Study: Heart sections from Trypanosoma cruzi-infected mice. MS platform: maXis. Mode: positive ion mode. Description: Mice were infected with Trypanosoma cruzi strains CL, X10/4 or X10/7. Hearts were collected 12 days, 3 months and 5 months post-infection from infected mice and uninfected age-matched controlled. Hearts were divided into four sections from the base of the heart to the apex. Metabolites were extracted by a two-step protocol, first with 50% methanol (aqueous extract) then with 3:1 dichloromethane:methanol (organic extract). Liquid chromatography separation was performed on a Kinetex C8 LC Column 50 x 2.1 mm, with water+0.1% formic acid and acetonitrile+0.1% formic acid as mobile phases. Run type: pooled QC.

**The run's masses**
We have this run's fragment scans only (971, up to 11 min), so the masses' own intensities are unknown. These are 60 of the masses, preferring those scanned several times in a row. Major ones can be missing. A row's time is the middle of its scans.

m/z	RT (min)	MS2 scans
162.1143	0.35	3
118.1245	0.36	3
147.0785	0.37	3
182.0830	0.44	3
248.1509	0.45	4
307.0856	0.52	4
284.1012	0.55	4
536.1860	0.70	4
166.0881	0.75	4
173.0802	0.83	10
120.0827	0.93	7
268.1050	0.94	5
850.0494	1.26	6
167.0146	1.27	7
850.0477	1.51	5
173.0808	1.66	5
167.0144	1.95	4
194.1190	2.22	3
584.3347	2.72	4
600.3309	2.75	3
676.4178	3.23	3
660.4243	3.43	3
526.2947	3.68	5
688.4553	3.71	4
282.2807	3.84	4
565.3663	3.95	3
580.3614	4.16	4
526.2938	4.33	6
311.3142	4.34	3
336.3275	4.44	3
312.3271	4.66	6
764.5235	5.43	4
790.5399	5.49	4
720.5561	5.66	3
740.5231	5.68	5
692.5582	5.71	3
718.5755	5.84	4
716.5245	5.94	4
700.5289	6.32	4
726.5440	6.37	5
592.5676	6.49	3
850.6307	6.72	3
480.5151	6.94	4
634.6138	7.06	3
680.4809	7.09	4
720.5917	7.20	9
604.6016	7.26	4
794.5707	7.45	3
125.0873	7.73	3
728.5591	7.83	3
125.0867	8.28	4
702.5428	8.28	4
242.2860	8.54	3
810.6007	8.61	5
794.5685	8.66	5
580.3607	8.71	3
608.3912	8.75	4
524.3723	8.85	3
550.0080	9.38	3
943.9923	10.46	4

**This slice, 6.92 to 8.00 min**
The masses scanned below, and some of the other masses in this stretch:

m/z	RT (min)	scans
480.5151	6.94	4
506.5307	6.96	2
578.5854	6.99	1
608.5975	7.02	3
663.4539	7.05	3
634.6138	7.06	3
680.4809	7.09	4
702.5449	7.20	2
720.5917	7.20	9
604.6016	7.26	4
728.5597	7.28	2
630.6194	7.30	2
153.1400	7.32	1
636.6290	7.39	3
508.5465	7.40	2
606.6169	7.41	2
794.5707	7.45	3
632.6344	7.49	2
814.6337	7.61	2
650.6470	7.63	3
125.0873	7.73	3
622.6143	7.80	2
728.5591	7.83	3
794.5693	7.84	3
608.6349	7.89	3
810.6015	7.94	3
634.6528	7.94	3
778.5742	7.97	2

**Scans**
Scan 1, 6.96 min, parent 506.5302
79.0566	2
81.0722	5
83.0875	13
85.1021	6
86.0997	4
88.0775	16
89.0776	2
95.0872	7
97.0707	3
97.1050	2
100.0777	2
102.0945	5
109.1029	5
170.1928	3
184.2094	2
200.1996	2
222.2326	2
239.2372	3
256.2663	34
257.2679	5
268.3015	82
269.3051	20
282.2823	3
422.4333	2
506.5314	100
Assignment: Ion C34H68NO+, likely [M+H]+ of C34H67NO; structure open. This scan alone may not settle the call. Estimated probability 0.91.
Ranked candidates for C34H67NO [M+H]+:
- N-[(Z)-octadec-9-enyl]hexadecanamide, CCCCCCCCC=CCCCCCCCCNC(=O)CCCCCCCCCCCCCCC, p=41%
- something else, p=59%
Peaks:
- 506.5314 C34H68NO+ precursor
- 268.3015 C18H38N+
- 256.2663 C16H34NO+
- 109.1029 C8H13+
- 95.0872 C7H11+
- 85.1021 C6H13+

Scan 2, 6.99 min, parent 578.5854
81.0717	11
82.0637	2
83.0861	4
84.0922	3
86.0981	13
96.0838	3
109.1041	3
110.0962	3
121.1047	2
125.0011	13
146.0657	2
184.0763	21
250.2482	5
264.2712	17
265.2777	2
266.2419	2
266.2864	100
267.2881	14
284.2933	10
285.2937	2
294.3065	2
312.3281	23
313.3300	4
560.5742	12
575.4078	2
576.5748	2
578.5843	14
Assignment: The ion is C38H76NO2+. Estimated probability 0.97.
Peaks:
- 578.5843 C38H76NO2+ precursor
- 560.5742 C38H74NO+
- 312.3281 C20H42NO+
- 284.2933 C18H38NO+
- 266.2864 C18H36N+
- 264.2712 C18H34N+
- 86.0981 C5H12N+
- 83.0861 C6H11+

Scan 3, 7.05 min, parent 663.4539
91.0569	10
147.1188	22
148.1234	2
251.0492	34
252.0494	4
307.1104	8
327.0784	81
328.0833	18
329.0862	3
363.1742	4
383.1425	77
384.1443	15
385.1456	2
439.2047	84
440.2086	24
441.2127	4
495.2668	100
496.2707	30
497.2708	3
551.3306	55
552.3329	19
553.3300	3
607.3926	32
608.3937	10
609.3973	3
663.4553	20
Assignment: Formula C42H63O4P, ion [M+H]+. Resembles Tris(2,4-di-tert-butylphenyl)phosphate (CC(C)(C)c1ccc(OP(=O)(Oc2ccc(C(C)(C)C)cc2C(C)(C)C)Oc2ccc(C(C)(C)C)cc2C(C)(C)C)c(C(C)(C)C)c1) but not peak for peak; possibly an isomer. Compound class: Organic acids and derivatives / Organic phosphoric acids and derivatives.
Peaks:
- 663.4553 C42H64O4P+ precursor
- 607.3926 C38H56O4P+
- 551.3306 C34H48O4P+
- 495.2668 C30H40O4P+
- 439.2047 C26H32O4P+
- 383.1425 C22H24O4P+
- 327.0784 C18H16O4P+

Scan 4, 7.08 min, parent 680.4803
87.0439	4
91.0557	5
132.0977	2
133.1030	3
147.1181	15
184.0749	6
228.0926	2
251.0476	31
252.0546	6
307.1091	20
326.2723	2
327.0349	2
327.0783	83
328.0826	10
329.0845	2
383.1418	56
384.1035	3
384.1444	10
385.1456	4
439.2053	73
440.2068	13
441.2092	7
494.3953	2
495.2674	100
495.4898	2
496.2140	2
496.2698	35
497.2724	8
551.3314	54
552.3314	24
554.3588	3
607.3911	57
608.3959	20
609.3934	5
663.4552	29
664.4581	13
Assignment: Comes out with scan 3, and the two masses fit one molecule, C42H63O4P, as [M+H]+ there and [M+NH4]+ here. Likely Tris(2,4-di-tert-butylphenyl)phosphate, CC(C)(C)c1ccc(OP(=O)(Oc2ccc(C(C)(C)C)cc2C(C)(C)C)Oc2ccc(C(C)(C)C)cc2C(C)(C)C)c(C(C)(C)C)c1 (C42H63O4P, [M+NH4]+). Estimated probability 0.71. Class: Organic phosphoric acids and derivatives.
Ranked candidates for C42H63O4P [M+NH4]+:
- Tris(2,4-di-tert-butylphenyl)phosphate, CC(C)(C)c1ccc(OP(=O)(Oc2ccc(C(C)(C)C)cc2C(C)(C)C)Oc2ccc(C(C)(C)C)cc2C(C)(C)C)c(C(C)(C)C)c1, p=71%
- something else, p=29%
Peaks:
- 663.4552 C42H64O4P+
- 607.3911 C38H56O4P+
- 551.3314 C34H48O4P+
- 495.2674 C30H40O4P+
- 439.2053 C26H32O4P+
- 383.1418 C22H24O4P+
- 327.0783 C18H16O4P+
- 307.1091 C16H20O4P+
- 147.1181 C11H15+
- 91.0557 C7H7+

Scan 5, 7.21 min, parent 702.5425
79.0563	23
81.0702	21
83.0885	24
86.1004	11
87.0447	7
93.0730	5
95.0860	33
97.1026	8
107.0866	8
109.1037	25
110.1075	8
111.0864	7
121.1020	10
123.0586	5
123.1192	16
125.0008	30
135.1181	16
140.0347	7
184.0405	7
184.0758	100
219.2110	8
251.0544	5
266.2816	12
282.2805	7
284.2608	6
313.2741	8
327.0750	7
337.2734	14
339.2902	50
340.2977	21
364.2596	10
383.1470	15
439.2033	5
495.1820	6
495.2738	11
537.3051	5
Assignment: Tentative composition C39H77NO7P+. Estimated probability 0.86. Class: Glycerophospholipids.
Peaks:
- 364.2596 C18H39NO4P+
- 339.2902 C21H39O3+
- 337.2734 C21H37O3+
- 313.2741 C19H37O3+
- 284.2608 C17H34NO2+
- 282.2805 C18H36NO+
- 219.2110 C16H27+
- 184.0758 C12H10NO+
- 184.0405 C11H6NO2+
- 140.0347 C6H6NO3+
- 135.1181 C10H15+
- 121.1020 C9H13+
- 107.0866 C8H11+
- 97.1026 C7H13+
- 95.0860 C7H11+
- 87.0447 C4H7O2+
- 81.0702 C6H9+

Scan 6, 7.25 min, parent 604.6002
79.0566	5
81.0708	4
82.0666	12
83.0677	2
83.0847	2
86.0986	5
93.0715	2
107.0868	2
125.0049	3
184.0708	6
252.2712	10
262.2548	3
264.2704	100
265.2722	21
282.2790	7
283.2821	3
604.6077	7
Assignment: ceramide; Cer 18:1;O2/22:0; C40H79NO3; [M+H-H2O]+.
Peaks:
- 604.6077 C40H78NO2+ precursor
- 282.2790 C18H36NO+
- 264.2704 C18H34N+
- 252.2712 C17H34N+
- 82.0666 C5H8N+

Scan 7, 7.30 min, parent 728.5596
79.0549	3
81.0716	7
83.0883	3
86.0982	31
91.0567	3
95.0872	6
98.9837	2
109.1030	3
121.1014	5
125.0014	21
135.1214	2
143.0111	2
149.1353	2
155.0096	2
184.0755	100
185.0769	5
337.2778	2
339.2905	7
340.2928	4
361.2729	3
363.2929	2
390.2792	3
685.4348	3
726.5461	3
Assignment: Tentative composition C41H79NO7P+. Estimated probability 0.88. Class: Glycerophospholipids.
Peaks:
- 339.2905 C21H39O3+
- 121.1014 C9H13+
- 95.0872 C7H11+
- 81.0716 C6H9+

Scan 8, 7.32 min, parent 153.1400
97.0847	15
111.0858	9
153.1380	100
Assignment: Tentative composition C9H17N2+. This scan alone may not settle the call.

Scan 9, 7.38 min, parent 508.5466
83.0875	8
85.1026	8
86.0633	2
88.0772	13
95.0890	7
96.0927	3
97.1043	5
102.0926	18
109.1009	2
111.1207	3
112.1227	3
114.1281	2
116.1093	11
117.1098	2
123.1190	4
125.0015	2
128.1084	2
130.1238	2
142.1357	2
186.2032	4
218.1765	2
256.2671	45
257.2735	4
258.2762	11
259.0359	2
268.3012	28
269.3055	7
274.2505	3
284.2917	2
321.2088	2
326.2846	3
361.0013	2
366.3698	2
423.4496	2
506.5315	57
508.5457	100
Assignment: Tentative composition C34H70NO+. This scan alone may not settle the call.

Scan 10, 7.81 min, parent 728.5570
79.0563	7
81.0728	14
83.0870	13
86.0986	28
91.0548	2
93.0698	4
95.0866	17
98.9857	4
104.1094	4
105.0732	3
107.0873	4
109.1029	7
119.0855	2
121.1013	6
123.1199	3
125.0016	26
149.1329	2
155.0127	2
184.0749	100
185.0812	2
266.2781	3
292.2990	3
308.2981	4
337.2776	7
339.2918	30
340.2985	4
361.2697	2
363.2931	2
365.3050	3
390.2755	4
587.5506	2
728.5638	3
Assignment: Tentative composition C41H79NO7P+. Estimated probability 0.88. Class: Glycerophospholipids.
Peaks:
- 728.5638 C41H79NO7P+ precursor
- 339.2918 C21H39O3+
- 308.2981 C20H38NO+
- 121.1013 C9H13+
- 109.1029 C8H13+
- 107.0873 C8H11+
- 98.9857 H4O4P+
- 95.0866 C7H11+
- 93.0698 C7H9+
- 83.0870 C6H11+

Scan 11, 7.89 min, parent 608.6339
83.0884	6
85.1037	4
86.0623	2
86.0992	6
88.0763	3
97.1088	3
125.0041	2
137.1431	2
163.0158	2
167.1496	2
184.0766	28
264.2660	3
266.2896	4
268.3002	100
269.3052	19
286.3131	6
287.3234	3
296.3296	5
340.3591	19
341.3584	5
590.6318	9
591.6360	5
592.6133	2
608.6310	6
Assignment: Ion C40H82NO2+, likely [M+H]+ of C40H81NO2; structure open. Estimated probability 0.72.
Ranked candidates for C40H81NO2 [M+H]+:
- N-[(2S,3R)-3-hydroxyoctadecan-2-yl]docosanamide, CCCCCCCCCCCCCCCCCCCCCC(=O)NC(C)C(O)CCCCCCCCCCCCCCC, p=15%
- something else, p=85%
Peaks:
- 608.6310 C40H82NO2+ precursor
- 340.3591 C22H46NO+
- 296.3296 C20H42N+
- 286.3131 C18H40NO+
- 268.3002 C18H38N+

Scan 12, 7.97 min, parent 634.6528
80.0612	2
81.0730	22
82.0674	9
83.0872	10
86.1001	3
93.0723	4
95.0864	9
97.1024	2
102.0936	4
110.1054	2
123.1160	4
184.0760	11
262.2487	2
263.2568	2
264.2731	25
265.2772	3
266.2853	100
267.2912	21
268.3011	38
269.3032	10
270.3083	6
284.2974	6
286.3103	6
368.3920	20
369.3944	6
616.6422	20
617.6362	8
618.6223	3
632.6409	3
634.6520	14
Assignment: The ion is C42H84NO2+. Estimated probability 0.98.
Peaks:
- 634.6520 C42H84NO2+ precursor
- 616.6422 C42H82NO+
- 368.3920 C24H50NO+
- 286.3103 C18H40NO+
- 284.2974 C18H38NO+
- 268.3011 C18H38N+
- 266.2853 C18H36N+
- 95.0864 C7H11+
- 83.0872 C6H11+

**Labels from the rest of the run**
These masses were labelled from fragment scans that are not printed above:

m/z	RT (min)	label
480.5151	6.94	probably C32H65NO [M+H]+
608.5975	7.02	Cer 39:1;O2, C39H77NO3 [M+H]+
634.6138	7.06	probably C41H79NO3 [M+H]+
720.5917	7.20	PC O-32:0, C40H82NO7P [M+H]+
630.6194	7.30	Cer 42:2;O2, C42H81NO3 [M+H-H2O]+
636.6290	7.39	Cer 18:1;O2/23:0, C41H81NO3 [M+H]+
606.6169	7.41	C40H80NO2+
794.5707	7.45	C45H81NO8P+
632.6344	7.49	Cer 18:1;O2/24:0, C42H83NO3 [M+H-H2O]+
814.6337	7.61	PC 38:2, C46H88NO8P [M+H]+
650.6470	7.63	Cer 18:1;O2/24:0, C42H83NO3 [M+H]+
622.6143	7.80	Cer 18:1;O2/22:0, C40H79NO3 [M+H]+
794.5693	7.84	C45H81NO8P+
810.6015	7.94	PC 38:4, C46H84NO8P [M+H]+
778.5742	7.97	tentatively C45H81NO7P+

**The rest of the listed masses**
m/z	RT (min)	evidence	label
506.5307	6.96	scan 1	probably C34H67NO [M+H]+
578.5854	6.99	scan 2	C38H76NO2+
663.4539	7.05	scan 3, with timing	probably [M+H]+ of the molecule that gives 680.4809 (likely Tris(2,4-di-tert-butylphenyl)phosphate), usually a lab contaminant
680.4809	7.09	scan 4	likely Tris(2,4-di-tert-butylphenyl)phosphate, C42H63O4P [M+NH4]+, usually a lab contaminant
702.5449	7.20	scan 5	tentatively C39H77NO7P+
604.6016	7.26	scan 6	Cer 18:1;O2/22:0, C40H79NO3 [M+H-H2O]+
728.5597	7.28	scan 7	tentatively C41H79NO7P+
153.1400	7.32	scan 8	tentatively C9H17N2+
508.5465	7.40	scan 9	tentatively C34H70NO+
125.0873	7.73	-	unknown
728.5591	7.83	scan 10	tentatively C41H79NO7P+
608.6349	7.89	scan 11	probably C40H81NO2 [M+H]+
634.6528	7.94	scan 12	C42H84NO2+

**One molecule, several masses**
- At 7.09 min, 2 masses probably come from one molecule, likely Tris(2,4-di-tert-butylphenyl)phosphate (C42H63O4P), usually a lab contaminant: 680.4809 [M+NH4]+ and 663.4539 [M+H]+.